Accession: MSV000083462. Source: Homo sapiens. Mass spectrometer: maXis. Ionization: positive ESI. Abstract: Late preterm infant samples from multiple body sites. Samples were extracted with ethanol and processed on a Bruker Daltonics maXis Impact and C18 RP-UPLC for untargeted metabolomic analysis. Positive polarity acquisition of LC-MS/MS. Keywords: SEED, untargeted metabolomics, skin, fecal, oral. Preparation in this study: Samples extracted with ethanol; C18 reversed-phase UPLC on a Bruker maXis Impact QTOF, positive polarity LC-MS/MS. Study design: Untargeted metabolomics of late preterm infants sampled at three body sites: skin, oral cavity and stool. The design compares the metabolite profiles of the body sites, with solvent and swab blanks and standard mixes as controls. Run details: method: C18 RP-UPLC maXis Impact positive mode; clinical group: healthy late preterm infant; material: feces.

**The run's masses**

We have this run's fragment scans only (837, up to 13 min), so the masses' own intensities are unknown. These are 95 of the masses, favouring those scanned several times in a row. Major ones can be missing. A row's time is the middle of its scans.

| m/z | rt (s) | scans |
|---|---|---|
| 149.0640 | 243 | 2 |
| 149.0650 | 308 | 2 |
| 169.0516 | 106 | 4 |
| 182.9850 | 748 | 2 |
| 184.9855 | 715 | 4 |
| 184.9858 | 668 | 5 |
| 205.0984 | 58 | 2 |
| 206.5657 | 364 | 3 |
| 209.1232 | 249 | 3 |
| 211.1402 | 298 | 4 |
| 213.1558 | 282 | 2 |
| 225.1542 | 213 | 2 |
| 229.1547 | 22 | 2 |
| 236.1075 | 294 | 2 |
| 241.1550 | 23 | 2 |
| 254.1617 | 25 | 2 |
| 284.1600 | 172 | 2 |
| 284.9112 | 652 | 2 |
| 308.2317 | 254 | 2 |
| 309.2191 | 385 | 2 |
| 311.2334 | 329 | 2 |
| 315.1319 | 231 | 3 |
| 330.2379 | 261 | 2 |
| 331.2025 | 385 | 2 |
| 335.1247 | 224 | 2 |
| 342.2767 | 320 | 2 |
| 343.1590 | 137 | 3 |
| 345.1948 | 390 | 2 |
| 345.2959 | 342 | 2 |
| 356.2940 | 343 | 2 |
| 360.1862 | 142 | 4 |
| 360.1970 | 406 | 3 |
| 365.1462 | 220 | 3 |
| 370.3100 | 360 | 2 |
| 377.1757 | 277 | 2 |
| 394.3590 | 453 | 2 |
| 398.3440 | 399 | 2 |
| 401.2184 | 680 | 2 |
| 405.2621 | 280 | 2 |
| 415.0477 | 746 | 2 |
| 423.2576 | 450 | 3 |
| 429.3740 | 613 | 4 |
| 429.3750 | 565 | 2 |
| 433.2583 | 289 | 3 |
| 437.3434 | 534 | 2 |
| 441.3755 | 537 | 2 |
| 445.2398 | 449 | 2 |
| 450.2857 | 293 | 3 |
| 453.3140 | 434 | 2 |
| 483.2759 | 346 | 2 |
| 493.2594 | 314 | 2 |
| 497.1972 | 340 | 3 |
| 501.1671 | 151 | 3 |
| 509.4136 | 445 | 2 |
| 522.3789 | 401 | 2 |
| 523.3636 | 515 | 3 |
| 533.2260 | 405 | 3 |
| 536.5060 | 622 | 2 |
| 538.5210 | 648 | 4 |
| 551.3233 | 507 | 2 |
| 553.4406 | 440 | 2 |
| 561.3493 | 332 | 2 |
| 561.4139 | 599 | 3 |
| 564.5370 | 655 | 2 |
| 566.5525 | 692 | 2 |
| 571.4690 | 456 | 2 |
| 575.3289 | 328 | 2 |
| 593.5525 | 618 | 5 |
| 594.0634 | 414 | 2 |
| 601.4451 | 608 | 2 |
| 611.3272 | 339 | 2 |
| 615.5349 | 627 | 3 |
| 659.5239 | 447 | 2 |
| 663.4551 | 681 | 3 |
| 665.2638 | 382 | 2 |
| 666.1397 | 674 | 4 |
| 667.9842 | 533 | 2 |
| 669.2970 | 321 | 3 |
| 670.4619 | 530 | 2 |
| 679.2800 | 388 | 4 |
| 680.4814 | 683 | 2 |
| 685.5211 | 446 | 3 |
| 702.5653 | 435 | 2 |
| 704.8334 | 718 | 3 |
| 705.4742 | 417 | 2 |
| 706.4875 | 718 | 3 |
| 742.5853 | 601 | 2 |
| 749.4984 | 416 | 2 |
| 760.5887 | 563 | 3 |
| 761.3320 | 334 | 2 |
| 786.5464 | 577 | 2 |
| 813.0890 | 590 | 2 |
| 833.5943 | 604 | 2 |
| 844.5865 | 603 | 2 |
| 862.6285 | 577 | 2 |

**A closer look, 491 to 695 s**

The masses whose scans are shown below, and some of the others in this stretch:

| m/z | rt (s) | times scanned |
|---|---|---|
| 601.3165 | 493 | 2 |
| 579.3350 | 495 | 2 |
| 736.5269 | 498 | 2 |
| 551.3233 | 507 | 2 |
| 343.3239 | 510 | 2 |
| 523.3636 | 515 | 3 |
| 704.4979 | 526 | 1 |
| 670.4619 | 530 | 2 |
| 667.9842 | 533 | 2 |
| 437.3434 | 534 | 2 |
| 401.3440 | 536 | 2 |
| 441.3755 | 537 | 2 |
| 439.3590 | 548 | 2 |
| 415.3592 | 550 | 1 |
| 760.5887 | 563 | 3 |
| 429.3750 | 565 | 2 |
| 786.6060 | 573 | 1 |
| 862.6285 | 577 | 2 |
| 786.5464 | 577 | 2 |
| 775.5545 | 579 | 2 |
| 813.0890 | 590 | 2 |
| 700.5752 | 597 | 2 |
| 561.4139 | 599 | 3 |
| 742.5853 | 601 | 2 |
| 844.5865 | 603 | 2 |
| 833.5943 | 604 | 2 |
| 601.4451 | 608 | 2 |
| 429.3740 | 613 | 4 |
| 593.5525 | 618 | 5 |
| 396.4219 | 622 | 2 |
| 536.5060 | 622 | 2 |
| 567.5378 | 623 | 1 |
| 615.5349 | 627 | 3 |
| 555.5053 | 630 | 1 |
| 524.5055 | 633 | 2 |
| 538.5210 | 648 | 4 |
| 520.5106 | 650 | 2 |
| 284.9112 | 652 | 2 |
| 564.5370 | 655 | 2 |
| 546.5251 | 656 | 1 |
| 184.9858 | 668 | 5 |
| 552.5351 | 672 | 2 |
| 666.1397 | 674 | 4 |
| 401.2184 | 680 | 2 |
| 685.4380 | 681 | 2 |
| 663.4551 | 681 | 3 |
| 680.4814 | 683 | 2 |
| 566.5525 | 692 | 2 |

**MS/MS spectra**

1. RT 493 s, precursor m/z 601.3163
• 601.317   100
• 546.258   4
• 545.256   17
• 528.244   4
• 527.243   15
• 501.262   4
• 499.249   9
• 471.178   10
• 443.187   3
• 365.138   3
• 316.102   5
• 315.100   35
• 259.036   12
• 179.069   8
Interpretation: Ion C28H51NaO10P+, likely [M+Na]+ of C28H51O10P; structure open. This scan alone may not settle the call.
Peaks: 601.317 C28H51NaO10P+ precursor; 545.256 C24H43NaO10P+ (C4H8 lost); 527.243 C24H41NaO9P+ (C4H10O lost); 471.178 C20H33NaO9P+

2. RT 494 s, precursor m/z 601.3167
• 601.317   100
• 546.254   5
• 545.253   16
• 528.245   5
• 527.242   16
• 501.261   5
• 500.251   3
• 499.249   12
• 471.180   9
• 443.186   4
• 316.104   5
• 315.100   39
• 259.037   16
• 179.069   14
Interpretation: Ion C28H51NaO10P+, likely [M+Na]+ of C28H51O10P; structure open. This scan alone may not settle the call.
Peaks: 601.317 C28H51NaO10P+ precursor; 545.253 C24H43NaO10P+ (C4H8 lost); 527.242 C24H41NaO9P+ (C4H10O lost); 471.180 C20H33NaO9P+

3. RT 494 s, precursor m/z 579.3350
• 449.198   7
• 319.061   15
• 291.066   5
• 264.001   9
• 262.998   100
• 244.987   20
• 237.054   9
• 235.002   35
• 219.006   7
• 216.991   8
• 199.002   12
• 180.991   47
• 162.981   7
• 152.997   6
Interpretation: Comes out with scan 1, and the two masses fit one molecule, C28H51O10P, as [M+Na]+ there and [M+H]+ here. That would make the ion C28H52O10P+.

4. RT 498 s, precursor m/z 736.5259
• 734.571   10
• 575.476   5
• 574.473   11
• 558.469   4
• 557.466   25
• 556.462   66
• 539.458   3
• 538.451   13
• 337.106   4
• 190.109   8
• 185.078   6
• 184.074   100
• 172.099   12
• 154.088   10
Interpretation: [M+H]+ of PC O-34:6, C42H74NO7P (rule-based lipid annotation).
Peaks: 190.109 C8H16NO4+; 172.099 C8H14NO3+; 154.088 C8H12NO2+

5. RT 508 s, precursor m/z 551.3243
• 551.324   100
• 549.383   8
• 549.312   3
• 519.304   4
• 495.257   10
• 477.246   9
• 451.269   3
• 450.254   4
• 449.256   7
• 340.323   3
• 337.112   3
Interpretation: Tentative composition C33H44FN2O4+. This scan alone may not settle the call.
Peaks: 551.324 C33H44FN2O4+ precursor; 519.304 C32H40FN2O3+ (CH4O lost); 477.246 C30H34FO4+ (C3H10N2 lost)
Ranked candidates for C33H43FN2O4 [M+H]+: Cc1nc2c(cc(C3CCC(C)(C)CC3)n2C)c(-c2cc(F)c3c(c2C)CCCO3)c1C(OC(C)(C)C)C(=O)O: 27%; none of these: 73%

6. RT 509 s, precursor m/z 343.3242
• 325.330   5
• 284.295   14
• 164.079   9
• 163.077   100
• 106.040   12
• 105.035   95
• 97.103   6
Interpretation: Composition C21H43O3+; not identified further. This scan alone may not settle the call.

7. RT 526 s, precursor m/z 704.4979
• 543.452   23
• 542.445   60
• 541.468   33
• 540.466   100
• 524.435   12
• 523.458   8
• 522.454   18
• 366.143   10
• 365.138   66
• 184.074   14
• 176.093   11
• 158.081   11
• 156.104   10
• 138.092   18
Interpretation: Neutral losses: C6H10O5 to 542.445, C6H12O6 to 524.435. No confident formula. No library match.

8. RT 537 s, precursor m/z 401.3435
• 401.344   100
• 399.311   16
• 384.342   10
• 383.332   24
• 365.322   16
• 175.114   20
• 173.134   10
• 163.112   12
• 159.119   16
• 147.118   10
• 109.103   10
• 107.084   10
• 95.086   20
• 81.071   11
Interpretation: Composition C27H45O2+; not identified further. Likely class: Steroids and steroid derivatives.
Peaks: 401.344 C27H45O2+ precursor; 383.332 C27H43O+ (H2O lost); 365.322 C27H41+ (2 H2O lost); 175.114 C12H15O+; 173.134 C13H17+; 163.112 C11H15O+; 159.119 C12H15+; 147.118 C11H15+; 107.084 C8H11+; 95.086 C7H11+; 81.071 C6H9+
Ranked candidates for C27H44O2 [M+H]+: alfacalcidol, C=C1C(=CC=C2CCCC3(C)C2CCC3C(C)CCCC(C)C)CC(O)CC1O: 21%; 7-Oxocholesterol, CC(C)CCCC(C)C1CCC2C3C(=O)C=C4CC(O)CCC4(C)C3CCC12C: 12%; cholesta-5,7-dien-3beta,25-diol, CC(CCCC(C)(C)O)C1CCC2C3=CC=C4CC(O)CCC4(C)C3CCC21C: 4%; none of these: 63%

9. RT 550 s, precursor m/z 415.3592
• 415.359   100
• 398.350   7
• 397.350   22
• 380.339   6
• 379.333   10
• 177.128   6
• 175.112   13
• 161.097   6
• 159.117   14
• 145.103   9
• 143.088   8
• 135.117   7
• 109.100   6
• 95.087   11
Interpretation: Composition C28H47O2+; not identified further.
Peaks: 415.359 C28H47O2+ precursor; 397.350 C28H45O+ (H2O lost); 379.333 C28H43+ (2 H2O lost); 177.128 C12H17O+; 175.112 C12H15O+; 161.097 C11H13O+; 159.117 C12H15+; 145.103 C11H13+; 135.117 C10H15+; 109.100 C8H13+; 95.087 C7H11+

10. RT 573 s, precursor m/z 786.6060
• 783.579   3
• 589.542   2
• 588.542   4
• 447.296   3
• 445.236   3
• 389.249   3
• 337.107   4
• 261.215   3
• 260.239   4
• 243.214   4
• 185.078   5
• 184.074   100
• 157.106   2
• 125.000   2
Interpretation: PC 36:2, C44H84NO8P, [M+H]+; phosphatidylcholine by its class-specific fragments.
Peaks: 260.239 C18H30N+

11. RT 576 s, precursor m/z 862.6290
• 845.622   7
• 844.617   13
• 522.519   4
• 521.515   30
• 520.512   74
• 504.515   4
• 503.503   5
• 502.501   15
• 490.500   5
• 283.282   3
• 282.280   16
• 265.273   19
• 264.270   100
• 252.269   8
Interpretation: C46H87NO13, seen as [M+H]+: Hex2Cer 18:1;O2/16:0.
Peaks: 844.617 C46H86NO12+ (H2O lost); 520.512 C34H66NO2+; 504.515 C34H66NO+; 502.501 C34H64NO+; 490.500 C33H64NO+; 282.280 C18H36NO+; 264.270 C18H34N+; 252.269 C17H34N+

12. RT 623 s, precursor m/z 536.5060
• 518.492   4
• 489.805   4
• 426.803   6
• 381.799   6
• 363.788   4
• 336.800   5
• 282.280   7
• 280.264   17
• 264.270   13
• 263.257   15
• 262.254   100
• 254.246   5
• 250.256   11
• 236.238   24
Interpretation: Ion C34H66NO3+, likely [M+H]+ of C34H65NO3; structure open.
Peaks: 518.492 C34H64NO2+ (H2O lost); 282.280 C18H36NO+; 280.264 C18H34NO+; 264.270 C18H34N+; 262.254 C18H32N+; 254.246 C16H32NO+; 250.256 C17H32N+; 236.238 C16H30N+

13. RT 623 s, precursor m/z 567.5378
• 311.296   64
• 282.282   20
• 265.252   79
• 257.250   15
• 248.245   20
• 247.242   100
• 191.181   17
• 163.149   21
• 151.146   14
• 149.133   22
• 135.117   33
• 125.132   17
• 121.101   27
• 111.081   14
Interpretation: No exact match. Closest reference: DG 34:1 ([M+H]+ 595.5296), shifted by -27.9949 (-CO). So [M+H]+ of C36H70O4. The scaffold is a hypothesis.
Peaks: 311.296 C20H39O2+; 265.252 C18H33O+; 257.250 C16H33O2+; 247.242 C18H31+; 191.181 C14H23+; 163.149 C12H19+; 149.133 C11H17+; 135.117 C10H15+; 125.132 C9H17+; 121.101 C9H13+; 111.081 C7H11O+

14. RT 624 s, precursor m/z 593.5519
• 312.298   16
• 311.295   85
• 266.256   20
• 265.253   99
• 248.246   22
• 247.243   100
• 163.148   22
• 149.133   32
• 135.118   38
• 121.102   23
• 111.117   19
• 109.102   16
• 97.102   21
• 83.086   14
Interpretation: Composition C38H73O4+; not identified further.
Peaks: 311.295 C20H39O2+; 265.253 C18H33O+; 247.243 C18H31+; 163.148 C12H19+; 149.133 C11H17+; 135.118 C10H15+; 121.102 C9H13+; 111.117 C8H15+; 109.102 C8H13+; 97.102 C7H13+; 83.086 C6H11+

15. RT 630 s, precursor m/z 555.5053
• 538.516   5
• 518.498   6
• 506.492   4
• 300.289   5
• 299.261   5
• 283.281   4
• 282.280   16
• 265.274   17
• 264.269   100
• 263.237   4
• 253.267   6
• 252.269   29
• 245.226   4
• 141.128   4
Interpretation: Tentative formulas, best first: C33H67N2O4+, score 0.09. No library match.

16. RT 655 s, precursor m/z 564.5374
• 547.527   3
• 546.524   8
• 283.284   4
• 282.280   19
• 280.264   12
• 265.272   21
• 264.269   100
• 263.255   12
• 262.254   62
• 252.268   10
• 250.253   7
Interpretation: Level 3: Cer 36:2;O2 | C36H69NO3 | [M+H]+.
Peaks: 546.524 C36H68NO2+ (H2O lost); 282.280 C18H36NO+; 280.264 C18H34NO+; 264.269 C18H34N+; 262.254 C18H32N+; 252.268 C17H34N+; 250.253 C17H32N+

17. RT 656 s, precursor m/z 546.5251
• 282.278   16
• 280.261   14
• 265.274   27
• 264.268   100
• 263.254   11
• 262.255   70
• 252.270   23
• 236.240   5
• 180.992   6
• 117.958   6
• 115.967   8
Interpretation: Elutes with scan 16, and the two masses fit one molecule, C36H69NO3, as [M+H]+ there and [M+H-H2O]+ here. Level 3: Cer 36:2;O2 | C36H69NO3 | [M+H-H2O]+.
Peaks: 282.278 C18H36NO+; 280.261 C18H34NO+; 264.268 C18H34N+; 262.255 C18H32N+; 252.270 C17H34N+; 236.240 C16H30N+

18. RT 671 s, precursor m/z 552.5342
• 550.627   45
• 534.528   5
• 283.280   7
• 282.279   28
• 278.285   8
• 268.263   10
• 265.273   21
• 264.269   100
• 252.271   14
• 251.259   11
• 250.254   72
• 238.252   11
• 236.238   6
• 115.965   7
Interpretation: Level 3: Cer 35:1;O2 | C35H69NO3 | [M+H]+.
Peaks: 534.528 C35H68NO2+ (H2O lost); 282.279 C18H36NO+; 278.285 C19H36N+; 268.263 C17H34NO+; 264.269 C18H34N+; 252.271 C17H34N+; 250.254 C17H32N+; 238.252 C16H32N+; 236.238 C16H30N+

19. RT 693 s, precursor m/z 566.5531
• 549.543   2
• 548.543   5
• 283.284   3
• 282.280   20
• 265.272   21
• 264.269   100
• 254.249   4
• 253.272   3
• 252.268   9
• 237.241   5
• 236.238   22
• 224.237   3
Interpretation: Level 3: Cer 18:1;O2/18:0 | C36H71NO3 | [M+H]+. Double-bond positions are not determined.
Peaks: 548.543 C36H70NO2+ (H2O lost); 282.280 C18H36NO+; 264.269 C18H34N+; 254.249 C16H32NO+; 252.268 C17H34N+; 236.238 C16H30N+

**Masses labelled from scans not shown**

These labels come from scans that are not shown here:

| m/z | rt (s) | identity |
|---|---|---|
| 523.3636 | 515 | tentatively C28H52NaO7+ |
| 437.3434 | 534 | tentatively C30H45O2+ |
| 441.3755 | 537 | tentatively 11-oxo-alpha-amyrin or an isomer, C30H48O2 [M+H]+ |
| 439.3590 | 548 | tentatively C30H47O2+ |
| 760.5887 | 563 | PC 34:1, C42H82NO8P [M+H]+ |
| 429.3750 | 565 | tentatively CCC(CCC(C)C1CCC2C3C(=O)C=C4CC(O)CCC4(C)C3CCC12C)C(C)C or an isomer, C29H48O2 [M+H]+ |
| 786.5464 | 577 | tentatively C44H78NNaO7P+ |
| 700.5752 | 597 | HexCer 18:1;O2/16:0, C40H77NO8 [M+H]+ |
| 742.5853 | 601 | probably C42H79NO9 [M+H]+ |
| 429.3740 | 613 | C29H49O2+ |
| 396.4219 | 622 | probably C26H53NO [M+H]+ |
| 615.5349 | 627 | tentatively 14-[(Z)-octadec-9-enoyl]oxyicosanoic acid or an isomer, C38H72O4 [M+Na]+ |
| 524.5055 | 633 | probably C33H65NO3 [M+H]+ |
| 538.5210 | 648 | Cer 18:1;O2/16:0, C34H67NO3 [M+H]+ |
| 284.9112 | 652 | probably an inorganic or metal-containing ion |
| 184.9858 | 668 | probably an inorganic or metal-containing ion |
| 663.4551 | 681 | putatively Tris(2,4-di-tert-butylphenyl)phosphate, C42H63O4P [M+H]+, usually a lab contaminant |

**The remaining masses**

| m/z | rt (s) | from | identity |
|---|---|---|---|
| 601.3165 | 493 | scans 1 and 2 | probably C28H51O10P [M+Na]+ |
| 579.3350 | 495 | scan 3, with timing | probably [M+H]+ of the molecule that gives 601.3165 (C28H51O10P) |
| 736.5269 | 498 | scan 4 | PC O-34:6, C42H74NO7P [M+H]+ |
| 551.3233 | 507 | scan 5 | tentatively C33H44FN2O4+ |
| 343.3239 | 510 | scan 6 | probably C21H43O3+ |
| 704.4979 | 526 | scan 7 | unlabelled |
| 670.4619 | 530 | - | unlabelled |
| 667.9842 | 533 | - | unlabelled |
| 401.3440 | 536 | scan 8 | C27H45O2+ |
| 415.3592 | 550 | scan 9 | C28H47O2+ |
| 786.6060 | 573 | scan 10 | PC 36:2, C44H84NO8P [M+H]+ |
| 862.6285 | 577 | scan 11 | putatively Hex2Cer 18:1;O2/16:0, C46H87NO13 [M+H]+ |
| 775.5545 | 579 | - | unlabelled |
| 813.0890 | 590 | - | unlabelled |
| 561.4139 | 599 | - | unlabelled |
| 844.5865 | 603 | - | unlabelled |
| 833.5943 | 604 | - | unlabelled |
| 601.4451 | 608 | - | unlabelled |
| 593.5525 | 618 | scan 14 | C38H73O4+ |
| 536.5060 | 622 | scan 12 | probably C34H65NO3 [M+H]+ |
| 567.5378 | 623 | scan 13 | probably C36H70O4 [M+H]+ |
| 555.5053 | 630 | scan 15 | unlabelled |
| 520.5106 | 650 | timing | probably [M+H-H2O]+ of the molecule that gives 538.5210 (Cer 18:1;O2/16:0) |
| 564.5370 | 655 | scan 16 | Cer 36:2;O2, C36H69NO3 [M+H]+ |
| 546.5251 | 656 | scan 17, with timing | probably [M+H-H2O]+ of the molecule that gives 564.5370 (Cer 36:2;O2) |
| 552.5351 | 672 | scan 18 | Cer 35:1;O2, C35H69NO3 [M+H]+ |
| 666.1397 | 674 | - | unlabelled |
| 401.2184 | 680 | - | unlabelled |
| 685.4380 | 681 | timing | probably [M+Na]+ of the molecule that gives 663.4551 (putatively Tris(2,4-di-tert-butylphenyl)phosphate), usually a lab contaminant |
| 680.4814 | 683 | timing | probably [M+NH4]+ of the molecule that gives 663.4551 (putatively Tris(2,4-di-tert-butylphenyl)phosphate), usually a lab contaminant |
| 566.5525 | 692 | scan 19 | Cer 18:1;O2/18:0, C36H71NO3 [M+H]+ |

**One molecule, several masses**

- At 493 s, 2 masses probably come from one molecule, C28H51O10P: 601.3165 [M+Na]+ and 579.3350 [M+H]+.
- At 648 s, 2 masses probably come from one molecule, Cer 18:1;O2/16:0 (C34H67NO3): 538.5210 [M+H]+ and 520.5106 [M+H-H2O]+.
- At 655 s, 2 masses probably come from one molecule, Cer 36:2;O2 (C36H69NO3): 564.5370 [M+H]+ and 546.5251 [M+H-H2O]+.
- At 681 s, 3 masses probably come from one molecule, putatively Tris(2,4-di-tert-butylphenyl)phosphate (C42H63O4P), usually a lab contaminant: 663.4551 [M+H]+, 685.4380 [M+Na]+ and 680.4814 [M+NH4]+.